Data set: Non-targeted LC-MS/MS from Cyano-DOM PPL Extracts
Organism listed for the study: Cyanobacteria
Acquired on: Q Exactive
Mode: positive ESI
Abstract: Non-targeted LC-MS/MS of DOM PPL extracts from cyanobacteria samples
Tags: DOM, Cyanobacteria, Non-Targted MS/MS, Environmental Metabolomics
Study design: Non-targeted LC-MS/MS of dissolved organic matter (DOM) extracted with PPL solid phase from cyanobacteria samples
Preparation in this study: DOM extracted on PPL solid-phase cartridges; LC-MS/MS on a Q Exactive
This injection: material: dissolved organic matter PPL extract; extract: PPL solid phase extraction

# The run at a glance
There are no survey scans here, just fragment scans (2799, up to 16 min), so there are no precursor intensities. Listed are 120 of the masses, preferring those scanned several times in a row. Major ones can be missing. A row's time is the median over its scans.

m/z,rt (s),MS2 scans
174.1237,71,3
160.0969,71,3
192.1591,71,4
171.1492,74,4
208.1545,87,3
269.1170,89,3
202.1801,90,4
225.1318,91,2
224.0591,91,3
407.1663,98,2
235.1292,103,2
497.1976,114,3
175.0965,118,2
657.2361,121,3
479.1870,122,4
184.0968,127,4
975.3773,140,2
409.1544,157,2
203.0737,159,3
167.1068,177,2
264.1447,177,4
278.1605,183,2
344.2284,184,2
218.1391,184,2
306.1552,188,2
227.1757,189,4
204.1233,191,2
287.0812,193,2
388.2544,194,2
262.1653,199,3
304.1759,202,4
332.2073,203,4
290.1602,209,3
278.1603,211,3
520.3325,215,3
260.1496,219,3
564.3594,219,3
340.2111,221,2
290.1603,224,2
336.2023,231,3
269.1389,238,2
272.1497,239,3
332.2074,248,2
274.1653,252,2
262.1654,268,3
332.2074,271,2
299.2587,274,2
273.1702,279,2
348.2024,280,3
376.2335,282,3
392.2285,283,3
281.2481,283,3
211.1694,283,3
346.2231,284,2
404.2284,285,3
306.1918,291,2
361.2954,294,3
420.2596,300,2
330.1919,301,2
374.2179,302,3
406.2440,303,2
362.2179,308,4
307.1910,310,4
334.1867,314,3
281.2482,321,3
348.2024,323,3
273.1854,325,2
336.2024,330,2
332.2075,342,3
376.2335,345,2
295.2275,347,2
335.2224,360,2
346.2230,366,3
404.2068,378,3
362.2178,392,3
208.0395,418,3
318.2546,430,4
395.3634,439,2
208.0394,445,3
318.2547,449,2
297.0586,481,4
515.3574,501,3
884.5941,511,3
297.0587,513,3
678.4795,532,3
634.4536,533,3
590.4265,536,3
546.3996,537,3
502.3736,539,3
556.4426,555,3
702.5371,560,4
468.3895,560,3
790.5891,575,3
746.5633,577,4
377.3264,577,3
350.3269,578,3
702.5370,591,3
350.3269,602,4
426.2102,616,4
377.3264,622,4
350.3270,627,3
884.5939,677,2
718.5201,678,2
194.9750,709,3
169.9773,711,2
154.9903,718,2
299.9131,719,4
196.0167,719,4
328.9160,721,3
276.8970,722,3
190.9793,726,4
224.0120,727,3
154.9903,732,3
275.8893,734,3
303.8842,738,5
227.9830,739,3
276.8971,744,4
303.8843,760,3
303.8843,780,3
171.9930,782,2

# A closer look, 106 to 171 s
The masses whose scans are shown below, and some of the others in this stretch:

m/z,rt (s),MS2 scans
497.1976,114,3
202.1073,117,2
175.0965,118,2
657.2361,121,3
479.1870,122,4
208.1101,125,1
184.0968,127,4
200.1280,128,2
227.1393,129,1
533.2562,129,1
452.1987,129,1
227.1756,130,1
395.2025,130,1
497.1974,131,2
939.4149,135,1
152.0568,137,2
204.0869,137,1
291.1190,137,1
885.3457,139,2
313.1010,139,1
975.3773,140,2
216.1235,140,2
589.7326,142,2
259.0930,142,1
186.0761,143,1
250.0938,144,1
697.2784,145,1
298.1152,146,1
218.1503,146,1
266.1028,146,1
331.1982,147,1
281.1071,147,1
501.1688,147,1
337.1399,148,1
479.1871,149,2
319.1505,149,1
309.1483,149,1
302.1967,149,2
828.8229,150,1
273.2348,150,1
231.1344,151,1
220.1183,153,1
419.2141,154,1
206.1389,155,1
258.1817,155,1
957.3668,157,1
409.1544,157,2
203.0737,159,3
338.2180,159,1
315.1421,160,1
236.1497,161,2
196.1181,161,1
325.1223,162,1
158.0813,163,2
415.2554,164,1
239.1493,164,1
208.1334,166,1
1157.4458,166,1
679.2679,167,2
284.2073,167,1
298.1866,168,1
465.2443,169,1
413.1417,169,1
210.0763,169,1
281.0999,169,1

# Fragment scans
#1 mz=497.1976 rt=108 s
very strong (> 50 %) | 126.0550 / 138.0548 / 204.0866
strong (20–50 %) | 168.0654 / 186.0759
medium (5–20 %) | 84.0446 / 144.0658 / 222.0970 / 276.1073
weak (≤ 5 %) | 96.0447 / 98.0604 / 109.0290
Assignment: Level 2: (NAG)(NAM)-None | C19H32N2O13 | [M+H]+ | CC(=O)NC1C(OC2C(CO)OC(O)C(NC(C)=O)C2OC(C)C(=O)O)OC(CO)C(O)C1O.
Peak formulas, by exact mass: 84.0446: C4H6NO+ | 98.0604: C5H8NO+ | 126.0550: C6H8NO2+ | 138.0548: C7H8NO2+ | 144.0658: C6H10NO3+ | 168.0654: C8H10NO3+ | 186.0759: C8H12NO4+ | 204.0866: C8H14NO5+ HexNAc oxonium | 276.1073: C11H18NO7+ (*C1C(CO)OC(O)C(NC(C)=O)C1OC(C)C(=O)O)

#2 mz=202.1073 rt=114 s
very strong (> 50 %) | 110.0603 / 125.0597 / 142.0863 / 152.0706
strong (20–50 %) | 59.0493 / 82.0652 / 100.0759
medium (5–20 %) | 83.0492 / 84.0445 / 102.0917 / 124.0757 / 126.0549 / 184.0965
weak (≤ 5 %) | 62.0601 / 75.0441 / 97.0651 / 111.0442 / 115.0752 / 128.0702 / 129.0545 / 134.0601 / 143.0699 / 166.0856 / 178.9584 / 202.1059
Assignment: The ion is C9H16NO4+.
Peak formulas, by exact mass: 59.0493: C3H7O+ (loss of C6H9NO3) | 82.0652: C5H8N+ (loss of C4H8O4) | 83.0492: C5H7O+ (loss of C4H9NO3) | 84.0445: C4H6NO+ (loss of C5H10O3) | 97.0651: C6H9O+ (loss of C3H7NO3) | 100.0759: C5H10NO+ (loss of C4H6O3) | 102.0917: C5H12NO+ (loss of C4H4O3) | 110.0603: C6H8NO+ (loss of C3H8O3) | 124.0757: C7H10NO+ (loss of C2H6O3) | 125.0597: C7H9O2+ (loss of C2H7NO2) | 126.0549: C6H8NO2+ (loss of C3H8O2) | 142.0863: C7H12NO2+ (loss of C2H4O2) | 152.0706: C8H10NO2+ | 184.0965: C9H14NO3+ (loss of H2O) | 202.1059: C9H16NO4+ (precursor)

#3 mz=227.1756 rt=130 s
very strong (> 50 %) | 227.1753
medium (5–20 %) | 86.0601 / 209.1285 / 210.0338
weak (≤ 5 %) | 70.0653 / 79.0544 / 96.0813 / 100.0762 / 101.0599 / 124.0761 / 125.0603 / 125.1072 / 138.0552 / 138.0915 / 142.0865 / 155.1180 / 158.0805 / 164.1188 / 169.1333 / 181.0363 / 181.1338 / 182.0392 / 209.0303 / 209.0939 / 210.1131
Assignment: Ion C12H23N2O2+, likely [M+H]+ of C12H22N2O2; structure open.

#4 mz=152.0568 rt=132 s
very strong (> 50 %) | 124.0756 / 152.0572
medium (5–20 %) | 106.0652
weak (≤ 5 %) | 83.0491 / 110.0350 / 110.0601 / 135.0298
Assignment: The ion is C5H6N5O+.

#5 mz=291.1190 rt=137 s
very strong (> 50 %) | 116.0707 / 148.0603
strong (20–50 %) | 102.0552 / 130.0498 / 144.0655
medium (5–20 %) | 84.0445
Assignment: [M+H]+ of C11H18N2O7; a weak lead is CC(O)C(=O)NC(C)C(=O)NC(CCC(=O)O)C(=O)O or something close to it.
Peak formulas, by exact mass: 84.0445: C4H6NO+ | 102.0552: C4H8NO2+ (loss of C7H11NO5) | 116.0707: C5H10NO2+ (loss of C6H9NO5) | 130.0498: C5H8NO3+ (loss of C6H11NO4) | 144.0655: C6H10NO3+ (loss of C5H9NO4) | 148.0603: C5H10NO4+ (loss of C6H9NO3)

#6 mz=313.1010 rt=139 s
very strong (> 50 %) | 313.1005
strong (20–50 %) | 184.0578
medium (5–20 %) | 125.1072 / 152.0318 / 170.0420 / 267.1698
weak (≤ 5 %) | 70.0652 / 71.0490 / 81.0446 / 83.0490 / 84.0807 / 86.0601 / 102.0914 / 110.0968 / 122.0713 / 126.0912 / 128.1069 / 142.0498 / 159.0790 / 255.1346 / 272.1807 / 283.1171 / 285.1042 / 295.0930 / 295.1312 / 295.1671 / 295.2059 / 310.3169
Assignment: Comes out with scan 5, and the two masses fit one molecule, C11H18N2O7, as [M+H]+ there and [M+Na]+ here. So this ion is probably C11H18N2NaO7+.
Peak formulas, by exact mass: 70.0652: C4H8N+ | 71.0490: C4H7O+ | 81.0446: C4H5N2+ | 83.0490: C5H7O+ | 84.0807: C5H10N+ | 86.0601: C4H8NO+ | 102.0914: C5H12NO+ | 110.0968: C7H12N+ | 125.1072: C7H13N2+ (loss of C4H5NaO7) | 126.0912: C7H12NO+ (loss of C4H6NNaO6) | 128.1069: C7H14NO+ (loss of C4H4NNaO6) | 142.0498: C6H8NO3+ (loss of C5H10NNaO4) | 152.0318: C5H7NNaO3+ (loss of C6H11NO4) | 159.0790: C9H12NaO+ (loss of C2H6N2O6) | 170.0420: C5H9NNaO4+ (loss of C6H9NO3) | 184.0578: C6H11NNaO4+ (loss of C5H7NO3) | 285.1042: C10H18N2NaO6+ (loss of CO) | 313.1005: C11H18N2NaO7+ (precursor)

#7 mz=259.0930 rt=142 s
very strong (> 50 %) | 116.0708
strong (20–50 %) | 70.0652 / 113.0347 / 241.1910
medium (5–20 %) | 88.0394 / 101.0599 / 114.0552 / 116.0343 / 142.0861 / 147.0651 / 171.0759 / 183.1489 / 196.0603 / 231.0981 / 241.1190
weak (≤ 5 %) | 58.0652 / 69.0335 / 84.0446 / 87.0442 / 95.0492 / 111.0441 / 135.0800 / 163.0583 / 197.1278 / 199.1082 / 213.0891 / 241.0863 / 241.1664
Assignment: Ion C10H15N2O6+, likely [M+H]+ of C10H14N2O6; structure open.
Peak formulas, by exact mass: 70.0652: C4H8N+ (loss of C6H7NO6) | 88.0394: C3H6NO2+ (loss of C7H9NO4) | 101.0599: C5H9O2+ (loss of C5H6N2O4) | 113.0347: C4H5N2O2+ (loss of C6H10O4) | 114.0552: C5H8NO2+ (loss of C5H7NO4) | 116.0343: C4H6NO3+ (loss of C6H9NO3) | 116.0708: C5H10NO2+ (loss of C5H5NO4) | 142.0861: C7H12NO2+ (loss of C3H3NO4) | 147.0651: C6H11O4+ (loss of C4H4N2O2) | 171.0759: C7H11N2O3+ (loss of C3H4O3) | 196.0603: C9H10NO4+ (loss of CH5NO2) | 231.0981: C9H15N2O5+ (loss of CO)

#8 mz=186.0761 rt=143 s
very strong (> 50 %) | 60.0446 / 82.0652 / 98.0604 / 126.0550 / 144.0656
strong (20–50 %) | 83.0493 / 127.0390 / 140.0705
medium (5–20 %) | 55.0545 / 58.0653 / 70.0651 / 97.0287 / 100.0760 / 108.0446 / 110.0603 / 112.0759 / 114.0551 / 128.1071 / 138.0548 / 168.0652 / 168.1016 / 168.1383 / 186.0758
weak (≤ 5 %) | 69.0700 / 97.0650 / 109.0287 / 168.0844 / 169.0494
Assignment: The ion is C8H12NO4+.
Peak formulas, by exact mass: 55.0545: C4H7+ (loss of C4H5NO4) | 58.0653: C3H8N+ (loss of C5H4O4) | 60.0446: C2H6NO+ (loss of C6H6O3) | 69.0700: C5H9+ (loss of C3H3NO4) | 70.0651: C4H8N+ (loss of C4H4O4) | 82.0652: C5H8N+ (loss of C3H4O4) | 83.0493: C5H7O+ (loss of C3H5NO3) | 97.0287: C5H5O2+ (loss of C3H7NO2) | 98.0604: C5H8NO+ (loss of C3H4O3) | 100.0760: C5H10NO+ (loss of C3H2O3) | 108.0446: C6H6NO+ (loss of C2H6O3) | 109.0287: C6H5O2+ (loss of C2H7NO2) | 110.0603: C6H8NO+ (loss of C2H4O3) | 112.0759: C6H10NO+ (loss of C2H2O3) | 114.0551: C5H8NO2+ (loss of C3H4O2) | 126.0550: C6H8NO2+ (loss of C2H4O2) | 127.0390: C6H7O3+ (loss of C2H5NO) | 138.0548: C7H8NO2+ (loss of CH4O2) | 140.0705: C7H10NO2+ (loss of CH2O2) | 144.0656: C6H10NO3+ (loss of C2H2O) | 168.0652: C8H10NO3+ (loss of H2O) | 169.0494: C8H9O4+ (loss of NH3) | 186.0758: C8H12NO4+ (precursor)

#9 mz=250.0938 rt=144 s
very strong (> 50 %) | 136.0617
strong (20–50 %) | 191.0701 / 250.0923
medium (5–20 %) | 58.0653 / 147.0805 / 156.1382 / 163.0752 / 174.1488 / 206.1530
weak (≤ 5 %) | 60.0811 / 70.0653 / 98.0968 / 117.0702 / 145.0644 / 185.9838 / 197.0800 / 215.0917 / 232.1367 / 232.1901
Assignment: Ion C10H12N5O3+, likely [M+H]+ of C10H11N5O3; structure open.
Peak formulas, by exact mass: 58.0653: C3H8N+ (loss of C7H4N4O3) | 136.0617: C5H6N5+ (loss of C5H6O3) | 191.0701: C9H9N3O2+• | 250.0923: C10H12N5O3+ (precursor)

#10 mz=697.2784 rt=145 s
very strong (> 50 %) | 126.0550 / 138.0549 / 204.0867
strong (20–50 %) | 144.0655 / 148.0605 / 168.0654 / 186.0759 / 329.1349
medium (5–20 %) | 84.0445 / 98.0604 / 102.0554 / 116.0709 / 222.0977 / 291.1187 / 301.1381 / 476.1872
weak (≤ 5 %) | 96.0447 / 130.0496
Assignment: Ion C27H45N4O17+, likely [M+H]+ of C27H44N4O17; structure open.
Peak formulas, by exact mass: 84.0445: C4H6NO+ | 98.0604: C5H8NO+ | 102.0554: C4H8NO2+ | 116.0709: C5H10NO2+ | 126.0550: C6H8NO2+ | 138.0549: C7H8NO2+ | 144.0655: C6H10NO3+ | 148.0605: C5H10NO4+ | 168.0654: C8H10NO3+ | 186.0759: C8H12NO4+ | 204.0867: C8H14NO5+ | 222.0977: C8H16NO6+ | 301.1381: C13H21N2O6+ | 476.1872: C19H30N3O11+
Possible structures for C27H44N4O17 [M+H]+ (probability): (NAG)(NAM)-Ae, CC(=O)NC1C(OC2C(CO)OC(O)C(NC(C)=O)C2OC(C)C(=O)NC(C)C(=O)NC(CCC(=O)O)C(=O)O)OC(CO)C(O)C1O: 36% | none of these: 64%

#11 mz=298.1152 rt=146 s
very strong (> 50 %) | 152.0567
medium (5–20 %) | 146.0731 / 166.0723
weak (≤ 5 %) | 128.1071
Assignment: The ion is C11H16N5O5+.
Peak formulas, by exact mass: 152.0567: C5H6N5O+ (loss of C6H10O4) | 166.0723: C6H8N5O+ (loss of C5H8O4)

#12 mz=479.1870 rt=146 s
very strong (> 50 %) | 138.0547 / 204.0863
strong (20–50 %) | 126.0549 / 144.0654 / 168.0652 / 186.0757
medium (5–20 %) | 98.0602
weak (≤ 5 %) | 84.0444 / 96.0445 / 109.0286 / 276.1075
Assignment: The ion is C19H31N2O12+.
Peak formulas, by exact mass: 84.0444: C4H6NO+ | 98.0602: C5H8NO+ | 126.0549: C6H8NO2+ | 138.0547: C7H8NO2+ | 144.0654: C6H10NO3+ | 168.0652: C8H10NO3+ | 186.0757: C8H12NO4+ | 204.0863: C8H14NO5+

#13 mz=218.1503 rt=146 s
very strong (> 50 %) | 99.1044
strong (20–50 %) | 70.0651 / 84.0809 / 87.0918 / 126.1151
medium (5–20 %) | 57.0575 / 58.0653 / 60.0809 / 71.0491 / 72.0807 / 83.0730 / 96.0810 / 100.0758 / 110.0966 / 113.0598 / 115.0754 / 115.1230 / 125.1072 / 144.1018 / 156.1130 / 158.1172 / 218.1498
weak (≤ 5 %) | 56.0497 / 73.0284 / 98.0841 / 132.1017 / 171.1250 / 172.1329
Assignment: Tentative composition C9H20N3O3+.
Peak formulas, by exact mass: 56.0497: C3H6N+ (loss of C6H14N2O3) | 58.0653: C3H8N+ (loss of C6H12N2O3) | 60.0809: C3H10N+ (loss of C6H10N2O3) | 70.0651: C4H8N+ (loss of C5H12N2O3) | 71.0491: C4H7O+ (loss of C5H13N3O2) | 72.0807: C4H10N+ (loss of C5H10N2O3) | 73.0284: C3H5O2+ (loss of C6H15N3O) | 84.0809: C5H10N+ (loss of C4H10N2O3) | 87.0918: C4H11N2+ (loss of C5H9NO3) | 96.0810: C6H10N+ (loss of C3H10N2O3) | 100.0758: C5H10NO+ (loss of C4H10N2O2) | 110.0966: C7H12N+ (loss of C2H8N2O3) | 113.0598: C6H9O2+ (loss of C3H11N3O) | 115.0754: C6H11O2+ (loss of C3H9N3O) | 115.1230: C6H15N2+ (loss of C3H5NO3) | 125.1072: C7H13N2+ (loss of C2H7NO3) | 144.1018: C7H14NO2+ (loss of C2H6N2O) | 156.1130: C7H14N3O+ (loss of C2H6O2) | 218.1498: C9H20N3O3+ (precursor)

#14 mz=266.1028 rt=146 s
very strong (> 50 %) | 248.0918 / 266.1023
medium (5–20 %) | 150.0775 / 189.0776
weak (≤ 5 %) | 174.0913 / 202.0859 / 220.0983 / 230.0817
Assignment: The ion is C13H16NO5+.
Peak formulas, by exact mass: 248.0918: C13H14NO4+ (loss of H2O) | 266.1023: C13H16NO5+ (precursor)
Possible structures for C13H15NO5 [M+H]+ (probability): CC12C=CC3(O1)C(C(=O)N1CCCOC13)C2C(=O)O: 33% | Pyranterrone F, CCCC=Cc1oc2c(c(=O)c1O)C(=O)NC2CO: 7% | none of these: 60%

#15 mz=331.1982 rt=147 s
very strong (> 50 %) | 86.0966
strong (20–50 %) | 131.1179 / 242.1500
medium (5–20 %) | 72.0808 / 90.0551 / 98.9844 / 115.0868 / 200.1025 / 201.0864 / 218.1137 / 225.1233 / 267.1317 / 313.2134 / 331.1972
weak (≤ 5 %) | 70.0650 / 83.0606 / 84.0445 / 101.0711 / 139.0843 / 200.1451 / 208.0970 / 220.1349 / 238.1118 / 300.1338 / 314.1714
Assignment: Ion C14H27N4O5+, likely [M+H]+ of C14H26N4O5; structure open.
Peak formulas, by exact mass: 72.0808: C4H10N+ | 86.0966: C5H12N+ | 90.0551: C3H8NO2+ | 115.0868: C5H11N2O+ | 131.1179: C6H15N2O+ | 200.1025: C8H14N3O3+ (loss of C6H13NO2) | 201.0864: C8H13N2O4+ (loss of C6H14N2O) | 208.0970: C11H14NO3+ | 218.1137: C8H16N3O4+ (loss of C6H11NO) | 225.1233: C11H17N2O3+ (loss of C3H10N2O2) | 242.1500: C11H20N3O3+ (loss of C3H7NO2) | 331.1972: C14H27N4O5+ (precursor)
Possible structures for C14H26N4O5 [M+H]+ (probability): Leu-Gln-Ala, CC(C)CC(N)C(=O)NC(CCC(N)=O)C(=O)NC(C)C(=O)O: 16% | Ile-Gln-Ala, CCC(C)C(N)C(=O)NC(CCC(N)=O)C(=O)NC(C)C(=O)O: 13% | none of these: 71%

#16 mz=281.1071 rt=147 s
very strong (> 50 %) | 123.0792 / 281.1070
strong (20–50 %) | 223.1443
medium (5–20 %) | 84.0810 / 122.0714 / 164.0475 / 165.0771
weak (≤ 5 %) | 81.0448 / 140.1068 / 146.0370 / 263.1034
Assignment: Tentative composition C12H17N4O2S+.
Peak formulas, by exact mass: 81.0448: C4H5N2+ | 84.0810: C5H10N+ (loss of C7H7N3O2S) | 122.0714: C6H8N3+ (loss of C6H9NO2S) | 123.0792: C6H9N3+• | 165.0771: C7H9N4O+ (loss of C5H8OS) | 281.1070: C12H17N4O2S+ (precursor)
Possible structures for C12H16N4O2S [M+H]+ (probability): Cc1ncc(Cn2c(C)c(CCO)sc2=O)c(N)n1: 18% | none of these: 82%

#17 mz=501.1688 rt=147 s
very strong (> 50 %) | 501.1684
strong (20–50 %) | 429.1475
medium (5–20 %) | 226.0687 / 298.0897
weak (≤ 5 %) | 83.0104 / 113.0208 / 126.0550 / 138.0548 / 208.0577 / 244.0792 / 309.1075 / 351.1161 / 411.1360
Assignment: [M+Na]+ of C19H30N2O12, probably (NAG)(anNAM)-None, CC(=O)NC1C(OC2C3COC(O3)C(NC(C)=O)C2OC(C)C(=O)O)OC(CO)C(O)C1O.
Peak formulas, by exact mass: 138.0548: C7H8NO2+ | 208.0577: C8H11NNaO4+ | 226.0687: C8H13NNaO5+ | 244.0792: C8H15NNaO6+ | 298.0897: C11H17NNaO7+ | 351.1161: C14H20N2NaO7+ (loss of C5H10O5) | 411.1360: C16H24N2NaO9+ (loss of C3H6O3) | 429.1475: C16H26N2NaO10+ (loss of C3H4O2) | 501.1684: C19H30N2NaO12+ (precursor)
Possible structures for C19H30N2O12 [M+Na]+ (probability): (NAG)(anNAM)-None, CC(=O)NC1C(OC2C3COC(O3)C(NC(C)=O)C2OC(C)C(=O)O)OC(CO)C(O)C1O: 77% | none of these: 23%

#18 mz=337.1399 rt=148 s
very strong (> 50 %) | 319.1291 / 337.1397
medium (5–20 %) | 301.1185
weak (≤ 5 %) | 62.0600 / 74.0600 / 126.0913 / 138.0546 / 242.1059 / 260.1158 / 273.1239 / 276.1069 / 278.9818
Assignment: Ion C16H21N2O6+, likely [M+H]+ of C16H20N2O6; structure open.
Peak formulas, by exact mass: 62.0600: C2H8NO+ | 126.0913: C7H12NO+ | 301.1185: C16H17N2O4+ (loss of 2 H2O) | 319.1291: C16H19N2O5+ (loss of H2O) | 337.1397: C16H21N2O6+ (precursor)

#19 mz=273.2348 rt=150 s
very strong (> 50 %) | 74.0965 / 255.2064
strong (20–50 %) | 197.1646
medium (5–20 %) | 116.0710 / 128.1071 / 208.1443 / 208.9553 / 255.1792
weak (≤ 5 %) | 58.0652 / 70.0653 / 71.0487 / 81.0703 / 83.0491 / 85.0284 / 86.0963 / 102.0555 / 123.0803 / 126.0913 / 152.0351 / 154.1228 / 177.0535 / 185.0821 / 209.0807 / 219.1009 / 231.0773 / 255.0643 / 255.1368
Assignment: Small ions: 74.0965 C4H12N+. No confident formula. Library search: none.

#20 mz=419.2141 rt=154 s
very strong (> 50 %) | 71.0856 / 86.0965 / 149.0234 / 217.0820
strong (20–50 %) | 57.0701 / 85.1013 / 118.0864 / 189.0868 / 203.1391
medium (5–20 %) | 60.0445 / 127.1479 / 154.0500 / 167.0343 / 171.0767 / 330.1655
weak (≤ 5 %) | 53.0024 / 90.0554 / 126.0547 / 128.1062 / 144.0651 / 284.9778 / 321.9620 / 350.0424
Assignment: Small ions: 127.1479 C9H19+, 118.0864 C5H12NO2+, 86.0965 C5H12N+, 85.1013 C6H13+, 71.0856 C5H11+, 60.0445 C2H6NO+, 57.0701 C4H9+. No confident formula. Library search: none.

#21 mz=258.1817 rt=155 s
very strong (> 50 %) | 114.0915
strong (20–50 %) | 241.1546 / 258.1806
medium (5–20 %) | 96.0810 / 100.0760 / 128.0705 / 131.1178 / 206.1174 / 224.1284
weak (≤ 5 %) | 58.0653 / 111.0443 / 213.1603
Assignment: Ion C12H24N3O3+, likely [M+H]+ of C12H23N3O3; structure open.
Peak formulas, by exact mass: 96.0810: C6H10N+ (loss of C6H14N2O3) | 100.0760: C5H10NO+ (loss of C7H14N2O2) | 111.0443: C6H7O2+ (loss of C6H17N3O) | 114.0915: C6H12NO+ (loss of C6H12N2O2) | 128.0705: C6H10NO2+ (loss of C6H14N2O) | 131.1178: C6H15N2O+ (loss of C6H9NO2) | 241.1546: C12H21N2O3+ (loss of NH3) | 258.1806: C12H24N3O3+ (precursor)
Possible structures for C12H23N3O3 [M+H]+ (probability): NC(=O)CCCCCNC(=O)CCCCC(N)=O (in silico): 18% | none of these: 82%

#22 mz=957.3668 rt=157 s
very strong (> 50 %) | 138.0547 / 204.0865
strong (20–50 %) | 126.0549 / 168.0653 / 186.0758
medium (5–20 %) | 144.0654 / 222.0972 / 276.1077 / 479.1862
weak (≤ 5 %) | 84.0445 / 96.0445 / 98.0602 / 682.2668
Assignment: The ion is C38H61N4O24+.
Peak formulas, by exact mass: 84.0445: C4H6NO+ | 126.0549: C6H8NO2+ | 138.0547: C7H8NO2+ | 144.0654: C6H10NO3+ | 168.0653: C8H10NO3+ | 186.0758: C8H12NO4+ | 204.0865: C8H14NO5+ | 222.0972: C8H16NO6+ | 276.1077: C11H18NO7+
Possible structures (probability): CC(=O)NC1C(OC2C(CO)OC(OC3C(CO)OC(OC4C5COC(O5)C(NC(C)=O)C4OC(C)C(=O)O)C(NC(C)=O)C3O)C(NC(C)=O)C2OC(C)C(=O)O)OC(CO)C(O)C1O as [M+H]+: 27% | opyranose, CC(=O)NC1C(OC2C(CO)OC(OC3C(CO)OC(OC4C(CO)OC(O)C(NC(C)=O)C4OC(C)C(=O)O)C(NC(C)=O)C3O)C(NC(C)=O)C2OC(C)C(=O)O)OC(CO)C(O)C1O as [M+H-H2O]+: 11% | CC(=O)NC1C(O)OC(CO)C(OC2OC(CO)C(OC3OC(CO)C(OC4OC(CO)C(O)C(OC(C)C(=O)O)C4NC(C)=O)C(O)C3NC(C)=O)C(OC(C)C(=O)O)C2NC(C)=O)C1O as [M+H-H2O]+: 8% | none of these: 54%

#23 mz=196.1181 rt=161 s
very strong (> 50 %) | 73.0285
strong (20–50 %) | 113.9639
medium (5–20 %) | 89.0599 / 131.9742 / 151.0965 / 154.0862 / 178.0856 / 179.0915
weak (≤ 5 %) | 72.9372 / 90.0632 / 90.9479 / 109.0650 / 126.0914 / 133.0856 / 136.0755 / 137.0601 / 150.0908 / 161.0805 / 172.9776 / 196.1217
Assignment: Ion C7H18NO5+, likely [M+NH4]+ of C7H14O5; structure open.
Peak formulas, by exact mass: 73.0285: C3H5O2+ | 89.0599: C4H9O2+ (loss of C3H9NO3) | 133.0856: C6H13O3+ (loss of CH5NO2) | 151.0965: C6H15O4+ (loss of CH3NO) | 179.0915: C7H15O5+ (loss of NH3)
Possible structures for C7H14O5 [M+NH4]+ (probability): 2-[2-(2-hydroxyethoxy)ethoxy]ethyl formate, O=COCCOCCOCCO: 44% | none of these: 56%

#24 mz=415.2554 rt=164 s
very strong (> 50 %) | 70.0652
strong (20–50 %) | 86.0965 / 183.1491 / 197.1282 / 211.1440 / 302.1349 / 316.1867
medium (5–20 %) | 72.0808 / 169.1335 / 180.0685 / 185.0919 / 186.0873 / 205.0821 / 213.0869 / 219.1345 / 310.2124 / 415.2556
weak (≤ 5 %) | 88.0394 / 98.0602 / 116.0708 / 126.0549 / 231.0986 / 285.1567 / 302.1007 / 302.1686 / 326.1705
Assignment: Ion C19H35N4O6+, likely [M+H]+ of C19H34N4O6; structure open.
Peak formulas, by exact mass: 70.0652: C4H8N+ | 72.0808: C4H10N+ | 86.0965: C5H12N+ | 88.0394: C3H6NO2+ | 98.0602: C5H8NO+ | 169.1335: C9H17N2O+ | 183.1491: C10H19N2O+ | 185.0919: C8H13N2O3+ | 186.0873: C7H12N3O3+ | 197.1282: C10H17N2O2+ | 205.0821: C7H13N2O5+ | 211.1440: C11H19N2O2+ | 213.0869: C9H13N2O4+ | 219.1345: C9H19N2O4+ (loss of C10H16N2O2) | 302.1349: C12H20N3O6+ (loss of C7H15N) | 310.2124: C16H28N3O3+ (loss of C3H7NO3) | 316.1867: C14H26N3O5+ (loss of C5H9NO) | 415.2556: C19H35N4O6+ (precursor)

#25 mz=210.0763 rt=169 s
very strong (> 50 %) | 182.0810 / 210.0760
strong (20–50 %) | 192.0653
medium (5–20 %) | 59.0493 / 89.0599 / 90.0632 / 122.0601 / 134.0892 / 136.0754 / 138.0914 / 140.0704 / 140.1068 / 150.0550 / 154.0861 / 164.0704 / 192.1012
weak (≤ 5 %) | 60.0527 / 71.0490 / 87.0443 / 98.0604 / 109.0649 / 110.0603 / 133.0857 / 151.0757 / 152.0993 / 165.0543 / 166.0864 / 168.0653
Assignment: The ion is C10H12NO4+.
Peak formulas, by exact mass: 59.0493: C3H7O+ (loss of C7H5NO3) | 71.0490: C4H7O+ (loss of C6H5NO3) | 87.0443: C4H7O2+ (loss of C6H5NO2) | 89.0599: C4H9O2+ (loss of C6H3NO2) | 98.0604: C5H8NO+ (loss of C5H4O3) | 109.0649: C7H9O+ (loss of C3H3NO3) | 110.0603: C6H8NO+ (loss of C4H4O3) | 122.0601: C7H8NO+ (loss of C3H4O3) | 136.0754: C8H10NO+ (loss of C2H2O3) | 138.0914: C8H12NO+ (loss of C2O3) | 140.0704: C7H10NO2+ (loss of C3H2O2) | 150.0550: C8H8NO2+ (loss of C2H4O2) | 151.0757: C9H11O2+ (loss of CHNO2) | 154.0861: C8H12NO2+ (loss of C2O2) | 164.0704: C9H10NO2+ (loss of CH2O2) | 165.0543: C9H9O3+ (loss of CH3NO) | 166.0864: C9H12NO2+ (loss of CO2) | 168.0653: C8H10NO3+ (loss of C2H2O) | 182.0810: C9H12NO3+ (loss of CO) | 192.0653: C10H10NO3+ (loss of H2O) | 210.0760: C10H12NO4+ (precursor)

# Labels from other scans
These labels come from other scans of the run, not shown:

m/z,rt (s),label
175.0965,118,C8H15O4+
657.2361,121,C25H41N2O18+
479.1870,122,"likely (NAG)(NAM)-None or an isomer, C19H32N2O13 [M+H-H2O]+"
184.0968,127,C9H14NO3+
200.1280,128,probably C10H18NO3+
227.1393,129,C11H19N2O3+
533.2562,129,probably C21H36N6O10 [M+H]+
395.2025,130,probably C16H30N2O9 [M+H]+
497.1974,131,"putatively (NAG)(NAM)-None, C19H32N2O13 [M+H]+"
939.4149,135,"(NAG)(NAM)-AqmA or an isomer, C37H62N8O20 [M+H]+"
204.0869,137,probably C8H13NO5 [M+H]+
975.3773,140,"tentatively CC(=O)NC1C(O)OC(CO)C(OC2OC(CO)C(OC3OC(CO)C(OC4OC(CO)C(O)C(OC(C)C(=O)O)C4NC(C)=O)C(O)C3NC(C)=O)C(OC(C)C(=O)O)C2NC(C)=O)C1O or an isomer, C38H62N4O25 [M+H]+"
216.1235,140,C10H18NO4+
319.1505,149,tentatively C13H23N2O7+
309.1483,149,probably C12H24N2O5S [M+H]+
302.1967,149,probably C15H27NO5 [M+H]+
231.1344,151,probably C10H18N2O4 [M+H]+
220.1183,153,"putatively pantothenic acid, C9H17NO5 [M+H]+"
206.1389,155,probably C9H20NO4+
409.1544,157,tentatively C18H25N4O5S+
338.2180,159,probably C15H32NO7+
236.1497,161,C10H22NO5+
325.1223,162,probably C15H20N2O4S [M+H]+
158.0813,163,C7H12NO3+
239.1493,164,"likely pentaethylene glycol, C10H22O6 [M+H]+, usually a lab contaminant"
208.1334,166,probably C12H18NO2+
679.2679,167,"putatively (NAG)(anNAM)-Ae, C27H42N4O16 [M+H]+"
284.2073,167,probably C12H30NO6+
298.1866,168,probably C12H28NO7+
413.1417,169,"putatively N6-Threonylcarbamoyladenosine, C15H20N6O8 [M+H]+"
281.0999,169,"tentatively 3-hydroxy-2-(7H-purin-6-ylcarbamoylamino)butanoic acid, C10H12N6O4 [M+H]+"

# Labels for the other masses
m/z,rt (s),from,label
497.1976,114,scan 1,"putatively (NAG)(NAM)-None, C19H32N2O13 [M+H]+"
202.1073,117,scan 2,C9H16NO4+
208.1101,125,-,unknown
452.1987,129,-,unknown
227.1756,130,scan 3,probably C12H22N2O2 [M+H]+
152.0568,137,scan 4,probably C5H6N5O+
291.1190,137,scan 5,"tentatively CC(O)C(=O)NC(C)C(=O)NC(CCC(=O)O)C(=O)O or an isomer, C11H18N2O7 [M+H]+"
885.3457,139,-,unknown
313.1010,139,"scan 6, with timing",probably [M+Na]+ of the molecule that gives 291.1190 (tentatively CC(O)C(=O)NC(C)C(=O)NC(CCC(=O)O)C(=O)O or an isomer)
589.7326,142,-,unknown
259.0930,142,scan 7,probably C10H14N2O6 [M+H]+
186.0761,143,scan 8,C8H12NO4+
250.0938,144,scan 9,probably C10H11N5O3 [M+H]+
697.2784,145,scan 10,probably C27H44N4O17 [M+H]+
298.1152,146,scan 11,C11H16N5O5+
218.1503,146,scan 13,tentatively C9H20N3O3+
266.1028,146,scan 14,C13H16NO5+
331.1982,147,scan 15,probably C14H26N4O5 [M+H]+
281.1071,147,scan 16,tentatively C12H17N4O2S+
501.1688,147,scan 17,"likely (NAG)(anNAM)-None, C19H30N2O12 [M+Na]+"
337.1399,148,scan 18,probably C16H20N2O6 [M+H]+
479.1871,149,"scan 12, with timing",probably [M+H]+ of the molecule that gives 501.1688 (likely (NAG)(anNAM)-None)
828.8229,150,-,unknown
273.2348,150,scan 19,unknown
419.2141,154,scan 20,unknown
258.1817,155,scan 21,probably C12H23N3O3 [M+H]+
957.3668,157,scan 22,C38H61N4O24+
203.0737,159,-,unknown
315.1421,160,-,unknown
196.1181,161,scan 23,probably C7H14O5 [M+NH4]+
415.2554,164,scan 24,probably C19H34N4O6 [M+H]+
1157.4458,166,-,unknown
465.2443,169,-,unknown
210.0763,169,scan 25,C10H12NO4+

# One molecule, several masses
- At 137 s, 2 masses probably come from one molecule, tentatively CC(O)C(=O)NC(C)C(=O)NC(CCC(=O)O)C(=O)O or an isomer (C11H18N2O7): 291.1190 [M+H]+ and 313.1010 [M+Na]+.
- At 147 s, 2 masses probably come from one molecule, likely (NAG)(anNAM)-None (C19H30N2O12): 501.1688 [M+Na]+ and 479.1871 [M+H]+.